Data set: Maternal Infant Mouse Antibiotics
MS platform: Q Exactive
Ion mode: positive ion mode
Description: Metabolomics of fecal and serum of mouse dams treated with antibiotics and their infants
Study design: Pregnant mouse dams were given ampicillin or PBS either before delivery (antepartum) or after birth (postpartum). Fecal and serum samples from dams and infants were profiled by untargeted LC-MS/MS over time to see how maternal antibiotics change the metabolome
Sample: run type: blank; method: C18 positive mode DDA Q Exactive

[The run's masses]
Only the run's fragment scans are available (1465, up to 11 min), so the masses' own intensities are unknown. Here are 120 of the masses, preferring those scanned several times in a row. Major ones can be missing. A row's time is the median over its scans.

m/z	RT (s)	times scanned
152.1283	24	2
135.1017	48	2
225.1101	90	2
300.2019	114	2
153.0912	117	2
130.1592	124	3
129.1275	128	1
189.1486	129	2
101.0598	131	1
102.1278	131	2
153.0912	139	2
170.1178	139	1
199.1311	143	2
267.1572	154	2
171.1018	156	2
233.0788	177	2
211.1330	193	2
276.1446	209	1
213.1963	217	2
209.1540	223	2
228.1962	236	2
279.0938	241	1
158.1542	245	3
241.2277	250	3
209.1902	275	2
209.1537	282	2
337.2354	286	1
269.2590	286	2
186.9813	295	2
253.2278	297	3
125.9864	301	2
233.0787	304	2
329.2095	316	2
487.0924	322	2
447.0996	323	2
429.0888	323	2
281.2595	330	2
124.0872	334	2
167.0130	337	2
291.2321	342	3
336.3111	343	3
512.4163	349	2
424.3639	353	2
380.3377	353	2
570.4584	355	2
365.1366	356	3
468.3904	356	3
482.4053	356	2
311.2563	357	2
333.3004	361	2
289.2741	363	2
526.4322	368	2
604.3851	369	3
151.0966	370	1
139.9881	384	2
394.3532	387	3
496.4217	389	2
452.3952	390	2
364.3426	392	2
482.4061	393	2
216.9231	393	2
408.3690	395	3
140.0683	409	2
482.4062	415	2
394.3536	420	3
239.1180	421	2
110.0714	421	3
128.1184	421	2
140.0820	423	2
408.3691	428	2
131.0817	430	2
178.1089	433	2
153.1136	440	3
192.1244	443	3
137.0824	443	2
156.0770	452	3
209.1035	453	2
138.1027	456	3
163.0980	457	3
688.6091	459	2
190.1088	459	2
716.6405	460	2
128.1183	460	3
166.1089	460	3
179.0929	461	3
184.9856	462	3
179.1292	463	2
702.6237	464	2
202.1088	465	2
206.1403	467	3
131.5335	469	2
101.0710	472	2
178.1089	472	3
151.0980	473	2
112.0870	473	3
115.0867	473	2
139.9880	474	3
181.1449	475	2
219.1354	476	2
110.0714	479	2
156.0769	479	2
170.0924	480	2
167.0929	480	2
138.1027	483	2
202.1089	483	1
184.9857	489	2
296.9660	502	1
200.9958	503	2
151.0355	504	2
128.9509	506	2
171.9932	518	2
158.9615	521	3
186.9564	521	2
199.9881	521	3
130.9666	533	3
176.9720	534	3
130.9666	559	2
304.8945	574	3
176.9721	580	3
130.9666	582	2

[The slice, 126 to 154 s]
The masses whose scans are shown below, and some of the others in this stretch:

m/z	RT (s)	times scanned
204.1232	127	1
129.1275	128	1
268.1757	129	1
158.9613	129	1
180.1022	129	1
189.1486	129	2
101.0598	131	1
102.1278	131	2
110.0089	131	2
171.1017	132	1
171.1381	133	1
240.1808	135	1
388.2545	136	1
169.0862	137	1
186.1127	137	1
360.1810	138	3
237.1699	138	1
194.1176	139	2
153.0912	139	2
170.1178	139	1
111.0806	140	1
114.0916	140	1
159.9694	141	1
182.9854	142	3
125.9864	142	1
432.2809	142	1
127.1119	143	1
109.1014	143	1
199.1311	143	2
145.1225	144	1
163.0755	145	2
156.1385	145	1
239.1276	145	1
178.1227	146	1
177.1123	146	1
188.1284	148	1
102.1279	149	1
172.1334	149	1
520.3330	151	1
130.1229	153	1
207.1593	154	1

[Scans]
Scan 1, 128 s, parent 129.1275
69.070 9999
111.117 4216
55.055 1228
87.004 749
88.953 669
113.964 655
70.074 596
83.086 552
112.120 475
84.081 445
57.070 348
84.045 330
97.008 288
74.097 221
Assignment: Assigned product ions: 111.117 C8H15+, 69.070 C5H9+. Ion C8H17O+, likely [M+H]+ of C8H16O; structure open. (p = 0.90)

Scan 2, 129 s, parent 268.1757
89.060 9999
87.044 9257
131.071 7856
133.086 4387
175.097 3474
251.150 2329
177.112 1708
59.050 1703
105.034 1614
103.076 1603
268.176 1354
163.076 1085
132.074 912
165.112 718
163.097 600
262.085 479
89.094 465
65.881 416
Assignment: Assigned ions: 131.071 C6H11O3+, 89.060 C4H9O2+, 87.044 C4H7O2+. Ion C11H26NO6+, likely [M+NH4]+ of C11H22O6; structure open. (p = 0.94).
Candidates for C11H22O6 [M+NH4]+, with the chance of each:
COCCOCCOCCOCCOCC=O (22%)
methyl 3-[2-[2-(2-methoxyethoxy)ethoxy]ethoxy]propanoate, COCCOCCOCCOCCC(=O)OC (14%)
something else (64%)

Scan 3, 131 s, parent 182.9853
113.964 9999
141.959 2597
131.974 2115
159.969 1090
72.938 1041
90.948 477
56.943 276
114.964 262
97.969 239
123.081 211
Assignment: Likely inorganic or metal-containing ion. (p = 0.80)

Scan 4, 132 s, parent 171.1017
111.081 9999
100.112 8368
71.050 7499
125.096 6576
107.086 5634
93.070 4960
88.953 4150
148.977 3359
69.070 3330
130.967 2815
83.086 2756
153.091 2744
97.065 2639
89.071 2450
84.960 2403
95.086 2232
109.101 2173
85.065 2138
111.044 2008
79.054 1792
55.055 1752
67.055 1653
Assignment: Fragment formulas: 125.096 C8H13O+, 111.081 C7H11O+, 107.086 C8H11+, 71.050 C4H7O+. Ion C9H15O3+, likely [M+H]+ of C9H14O3; structure open. (p = 0.89)

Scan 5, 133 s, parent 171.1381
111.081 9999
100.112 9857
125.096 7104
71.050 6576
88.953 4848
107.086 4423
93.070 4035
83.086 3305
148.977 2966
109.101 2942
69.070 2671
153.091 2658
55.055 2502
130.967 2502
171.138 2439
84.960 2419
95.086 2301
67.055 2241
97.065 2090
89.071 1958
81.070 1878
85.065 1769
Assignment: Ion C10H19O2+, likely [M+H]+ of C10H18O2; structure open. (p = 0.96)

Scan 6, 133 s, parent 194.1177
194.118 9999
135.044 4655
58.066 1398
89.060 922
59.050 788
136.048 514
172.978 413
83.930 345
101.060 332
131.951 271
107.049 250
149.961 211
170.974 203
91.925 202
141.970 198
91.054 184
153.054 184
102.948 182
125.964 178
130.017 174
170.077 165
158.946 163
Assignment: Assigned ions: 135.044 C8H7O2+, 107.049 C7H7O+, 101.060 C5H9O2+, 59.050 C3H7O+, 58.066 C3H8N+. Tentative composition C11H16NO2+. (p = 0.66).
Candidates for C11H16NO2 [M]+, with the chance of each:
(3-carboxyphenyl)methyl-trimethylazanium, C[N+](C)(C)Cc1cccc(C(=O)O)c1 (37%)
(4-carboxyphenyl)methyl-trimethylazanium, C[N+](C)(C)Cc1ccc(C(=O)O)cc1 (5%)
something else (58%)

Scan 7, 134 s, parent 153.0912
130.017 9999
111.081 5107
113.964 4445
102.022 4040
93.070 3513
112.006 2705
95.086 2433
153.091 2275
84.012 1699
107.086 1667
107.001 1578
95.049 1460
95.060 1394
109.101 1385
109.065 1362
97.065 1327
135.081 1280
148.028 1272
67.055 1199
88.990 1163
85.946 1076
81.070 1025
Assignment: Assigned product ions: 111.081 C7H11O+, 107.086 C8H11+, 95.086 C7H11+, 93.070 C7H9+. Ion C9H13O2+, likely [M+H]+ of C9H12O2; structure open. Some main peaks are unassigned, so the spectrum may be mixed.

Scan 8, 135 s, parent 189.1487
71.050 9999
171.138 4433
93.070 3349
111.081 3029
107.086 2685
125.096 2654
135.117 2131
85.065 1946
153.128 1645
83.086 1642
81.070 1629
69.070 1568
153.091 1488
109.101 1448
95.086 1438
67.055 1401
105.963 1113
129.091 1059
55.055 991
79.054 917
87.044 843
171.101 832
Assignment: Peaks explained: 171.138 C10H19O2+, 71.050 C4H7O+. Ion C10H21O3+, likely [M+H]+ of C10H20O3; structure open. (p = 0.95).
Candidates for C10H20O3 [M+H]+, with the chance of each:
10-Hydroxydecanoic acid, O=C(O)CCCCCCCCCO (6%)
2,6-Dimethyl-7-octene-2,3,6-triol, C=CC(C)(O)CCC(O)C(C)(C)O (4%)
something else (90%)

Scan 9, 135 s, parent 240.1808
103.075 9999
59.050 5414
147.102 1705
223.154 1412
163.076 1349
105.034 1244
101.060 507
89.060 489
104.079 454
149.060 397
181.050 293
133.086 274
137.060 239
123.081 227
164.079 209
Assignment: Assigned ions: 147.102 C7H15O3+, 103.075 C5H11O2+, 59.050 C3H7O+. [M+NH4]+ of C10H22O5: Tetraglyme, COCCOCCOCCOCCOC. (p = 0.95).
Candidates for C10H22O5 [M+NH4]+, with the chance of each:
Tetraglyme, COCCOCCOCCOCCOC (95%)
something else (5%)

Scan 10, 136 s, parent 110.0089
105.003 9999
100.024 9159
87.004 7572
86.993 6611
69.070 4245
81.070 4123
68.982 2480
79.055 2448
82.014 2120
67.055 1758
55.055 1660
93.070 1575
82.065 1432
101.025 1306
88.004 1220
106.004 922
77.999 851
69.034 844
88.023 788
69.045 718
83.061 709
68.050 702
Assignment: Reads as magnesium adduct ion (MgC3H4NO2+). (p = 0.96)

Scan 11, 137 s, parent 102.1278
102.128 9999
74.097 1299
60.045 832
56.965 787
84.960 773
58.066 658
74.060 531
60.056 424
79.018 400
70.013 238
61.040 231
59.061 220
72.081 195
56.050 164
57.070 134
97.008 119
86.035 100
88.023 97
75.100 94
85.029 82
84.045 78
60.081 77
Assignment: Fragments: 74.097 C4H12N+, 58.066 C3H8N+. Ion C6H16N+, likely [M+H]+ of C6H15N; structure open.

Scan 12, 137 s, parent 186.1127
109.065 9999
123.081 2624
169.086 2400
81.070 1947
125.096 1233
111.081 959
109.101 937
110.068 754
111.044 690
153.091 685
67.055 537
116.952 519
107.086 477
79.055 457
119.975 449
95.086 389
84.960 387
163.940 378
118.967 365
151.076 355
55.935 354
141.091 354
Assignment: Peaks explained: 169.086 C9H13O3+, 125.096 C8H13O+, 123.081 C8H11O+, 111.081 C7H11O+, 109.065 C7H9O+, 81.070 C6H9+. Tentative composition C9H16NO3+. (p = 0.81)

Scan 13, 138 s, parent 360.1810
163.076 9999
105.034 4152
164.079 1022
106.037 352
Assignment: Fragment formulas: 163.076 C10H11O2+, 105.034 C7H5O+. Tentatively Di(propylene glycol) dibenzoate, CC(COCC(C)OC(=O)c1ccccc1)OC(=O)c1ccccc1 (C20H22O5, [M+NH4]+). (p = 0.63). Class: Benzene and substituted derivatives.
Candidates for C20H22O5 [M+NH4]+, with the chance of each:
Di(propylene glycol) dibenzoate, CC(COCC(C)OC(=O)c1ccccc1)OC(=O)c1ccccc1 (63%)
2-(2-benzoyloxypropoxy)propyl benzoate, CC(COC(=O)c1ccccc1)OCC(C)OC(=O)c1ccccc1 (14%)
2-(1-benzoyloxypropan-2-yloxy)propyl benzoate, CC(COC(=O)c1ccccc1)OC(C)COC(=O)c1ccccc1 (6%)
3-(3-benzoyloxypropoxy)propyl benzoate, O=C(OCCCOCCCOC(=O)c1ccccc1)c1ccccc1 (4%)
something else (13%)

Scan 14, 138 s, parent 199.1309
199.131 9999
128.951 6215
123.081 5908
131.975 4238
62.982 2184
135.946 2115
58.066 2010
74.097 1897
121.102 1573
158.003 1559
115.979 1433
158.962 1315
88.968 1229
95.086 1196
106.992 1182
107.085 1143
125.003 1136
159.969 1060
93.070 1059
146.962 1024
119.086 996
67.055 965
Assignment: Fragments with one fitting formula: 123.081 C8H11O+, 107.085 C8H11+, 74.097 C4H12N+.

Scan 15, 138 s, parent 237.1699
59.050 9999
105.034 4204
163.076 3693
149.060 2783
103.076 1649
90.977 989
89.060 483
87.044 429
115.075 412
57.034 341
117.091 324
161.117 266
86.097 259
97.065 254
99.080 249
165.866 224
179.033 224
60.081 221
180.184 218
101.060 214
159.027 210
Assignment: Peaks explained: 103.076 C5H11O2+, 59.050 C3H7O+. Ion C11H25O5+, likely [M+H]+ of C11H24O5; structure open. (p = 0.98).
Candidates for C11H24O5 [M+H]+, with the chance of each:
COCCOCCCOCCOCCOC (in silico) (9%)
COCCOCCOCCCOCCCO (in silico) (3%)
OCCCOCCCOCCOCCCO (in silico) (3%)
something else (85%)

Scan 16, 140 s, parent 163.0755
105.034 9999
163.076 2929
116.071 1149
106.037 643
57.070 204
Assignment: Likely Benzoylacetone, CC(=O)CC(=O)c1ccccc1 (C10H10O2, [M+H]+). This scan alone may not settle the call. (p = 0.73).
Candidates for C10H10O2 [M+H]+, with the chance of each:
Benzoylacetone, CC(=O)CC(=O)c1ccccc1 (73%)
something else (27%)

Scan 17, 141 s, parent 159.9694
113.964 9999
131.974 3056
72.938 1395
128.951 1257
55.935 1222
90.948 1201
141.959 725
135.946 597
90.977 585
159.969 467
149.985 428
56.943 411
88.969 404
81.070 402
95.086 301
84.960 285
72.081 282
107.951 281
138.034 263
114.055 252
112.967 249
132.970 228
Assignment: Likely inorganic or metal-containing ion. (p = 0.80)

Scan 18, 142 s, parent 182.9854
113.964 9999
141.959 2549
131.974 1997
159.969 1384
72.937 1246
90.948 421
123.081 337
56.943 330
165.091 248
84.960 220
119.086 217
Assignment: Likely inorganic or metal-containing ion. (p = 0.80)

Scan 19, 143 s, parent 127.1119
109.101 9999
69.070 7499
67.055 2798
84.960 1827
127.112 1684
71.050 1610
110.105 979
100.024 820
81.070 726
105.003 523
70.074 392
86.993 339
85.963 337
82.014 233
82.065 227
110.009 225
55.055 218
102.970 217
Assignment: The ion is C8H15O+. (p = 1.00).
Candidates for C8H14O [M+H]+, with the chance of each:
sulcatone, CC(=O)CCC=C(C)C (32%)
5-Octen-2-one, CCC=CCCC(C)=O (5%)
5-Methyl-5-hepten-2-one, CC=C(C)CCC(C)=O (5%)
something else (58%)

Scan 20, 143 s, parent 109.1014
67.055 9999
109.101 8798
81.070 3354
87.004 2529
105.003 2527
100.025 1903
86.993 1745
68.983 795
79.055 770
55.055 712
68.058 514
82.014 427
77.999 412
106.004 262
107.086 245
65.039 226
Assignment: The ion is C8H13+. This ion alone may not settle the call. (p = 0.98)

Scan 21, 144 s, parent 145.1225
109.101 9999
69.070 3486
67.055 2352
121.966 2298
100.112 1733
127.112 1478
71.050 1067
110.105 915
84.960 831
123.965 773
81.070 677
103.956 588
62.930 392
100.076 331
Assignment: Assigned ions: 109.101 C8H13+, 69.070 C5H9+. Ion C8H17O2+, likely [M+H]+ of C8H16O2; structure open. (p = 0.95)

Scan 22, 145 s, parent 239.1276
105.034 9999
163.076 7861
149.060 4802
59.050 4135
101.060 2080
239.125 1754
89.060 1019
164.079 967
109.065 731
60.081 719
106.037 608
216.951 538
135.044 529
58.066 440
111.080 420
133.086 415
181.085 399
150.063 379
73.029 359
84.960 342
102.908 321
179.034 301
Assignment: Assigned product ions: 163.076 C10H11O2+, 149.060 C9H9O2+, 105.034 C7H5O+. Ion C13H19O4+, likely [M+H]+ of C13H18O4; structure open. (p = 0.70)

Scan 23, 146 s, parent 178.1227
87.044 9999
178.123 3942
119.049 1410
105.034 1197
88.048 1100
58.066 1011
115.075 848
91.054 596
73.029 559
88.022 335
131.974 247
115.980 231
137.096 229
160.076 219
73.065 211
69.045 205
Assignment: Fragment formulas: 119.049 C8H7O+, 105.034 C7H5O+. Tentative composition C11H16NO+. Some main peaks are unassigned, so the spectrum may be mixed.

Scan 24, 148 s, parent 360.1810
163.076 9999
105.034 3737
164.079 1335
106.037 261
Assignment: Fragments: 163.076 C10H11O2+, 105.034 C7H5O+. Tentatively Di(propylene glycol) dibenzoate, CC(COCC(C)OC(=O)c1ccccc1)OC(=O)c1ccccc1 (C20H22O5, [M+NH4]+). (p = 0.63).
Candidates for C20H22O5 [M+NH4]+, with the chance of each:
Di(propylene glycol) dibenzoate, CC(COCC(C)OC(=O)c1ccccc1)OC(=O)c1ccccc1 (63%)
2-(2-benzoyloxypropoxy)propyl benzoate, CC(COC(=O)c1ccccc1)OCC(C)OC(=O)c1ccccc1 (14%)
2-(1-benzoyloxypropan-2-yloxy)propyl benzoate, CC(COC(=O)c1ccccc1)OC(C)COC(=O)c1ccccc1 (6%)
3-(3-benzoyloxypropoxy)propyl benzoate, O=C(OCCCOCCCOC(=O)c1ccccc1)c1ccccc1 (4%)
something else (13%)

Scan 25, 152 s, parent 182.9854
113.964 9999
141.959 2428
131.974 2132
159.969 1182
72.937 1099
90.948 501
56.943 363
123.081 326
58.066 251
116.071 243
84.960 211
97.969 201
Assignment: Likely inorganic or metal-containing ion. (p = 0.80)

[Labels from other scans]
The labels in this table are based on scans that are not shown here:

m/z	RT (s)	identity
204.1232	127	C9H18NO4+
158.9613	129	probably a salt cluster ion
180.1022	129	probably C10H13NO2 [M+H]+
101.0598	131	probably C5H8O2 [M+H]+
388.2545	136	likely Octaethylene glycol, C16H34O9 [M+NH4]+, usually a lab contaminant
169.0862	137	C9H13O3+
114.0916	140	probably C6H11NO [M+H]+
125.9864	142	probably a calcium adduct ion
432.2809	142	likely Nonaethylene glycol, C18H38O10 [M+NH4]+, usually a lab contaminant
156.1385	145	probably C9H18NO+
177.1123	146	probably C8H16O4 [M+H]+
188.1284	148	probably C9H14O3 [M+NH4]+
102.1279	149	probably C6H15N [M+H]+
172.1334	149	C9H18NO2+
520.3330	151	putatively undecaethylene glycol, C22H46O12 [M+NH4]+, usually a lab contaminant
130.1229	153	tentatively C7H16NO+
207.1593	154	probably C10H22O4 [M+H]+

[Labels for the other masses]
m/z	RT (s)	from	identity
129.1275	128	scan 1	probably C8H16O [M+H]+
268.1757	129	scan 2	probably C11H22O6 [M+NH4]+
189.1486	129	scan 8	probably C10H20O3 [M+H]+
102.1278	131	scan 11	probably C6H15N [M+H]+
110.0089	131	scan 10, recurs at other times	probably a magnesium adduct ion (perhaps background, or a peak's tail)
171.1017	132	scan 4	probably C9H14O3 [M+H]+
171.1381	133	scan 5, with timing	probably [M+H-H2O]+ of the molecule that gives 189.1486 (C10H20O3)
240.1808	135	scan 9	Tetraglyme, C10H22O5 [M+NH4]+, usually a lab contaminant
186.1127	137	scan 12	tentatively C9H16NO3+
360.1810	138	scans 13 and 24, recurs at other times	tentatively Di(propylene glycol) dibenzoate, C20H22O5 [M+NH4]+, usually a lab contaminant (perhaps background, or a peak's tail)
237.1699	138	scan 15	probably C11H24O5 [M+H]+
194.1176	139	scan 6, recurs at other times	tentatively C11H16NO2+ (perhaps background, or a peak's tail)
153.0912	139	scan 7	probably C9H12O2 [M+H]+ (the spectrum may be mixed)
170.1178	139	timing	probably [M+NH4]+ of the molecule that gives 153.0912 (C9H12O2)
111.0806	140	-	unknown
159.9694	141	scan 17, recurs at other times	probably an inorganic or metal-containing ion (perhaps background, or a peak's tail)
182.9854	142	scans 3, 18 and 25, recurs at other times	probably an inorganic or metal-containing ion (perhaps background, or a peak's tail)
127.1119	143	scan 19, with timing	probably [M+H-H2O]+ of the molecule that gives 145.1225 (C8H16O2)
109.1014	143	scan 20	probably C8H13+
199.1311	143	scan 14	unknown
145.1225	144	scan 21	probably C8H16O2 [M+H]+
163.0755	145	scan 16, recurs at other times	likely Benzoylacetone, C10H10O2 [M+H]+ (perhaps background, or a peak's tail)
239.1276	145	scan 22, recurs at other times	probably C13H18O4 [M+H]+ (perhaps background, or a peak's tail)
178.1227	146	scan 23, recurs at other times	tentatively C11H16NO+ (the spectrum may be mixed) (perhaps background, or a peak's tail)

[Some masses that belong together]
- At 129 s, 2 masses probably come from one molecule, C10H20O3: 189.1486 [M+H]+ and 171.1381 [M+H-H2O]+.
- At 139 s, 2 masses probably come from one molecule, C9H12O2: 153.0912 [M+H]+ and 170.1178 [M+NH4]+.
- At 144 s, 2 masses probably come from one molecule, C8H16O2: 145.1225 [M+H]+ and 127.1119 [M+H-H2O]+.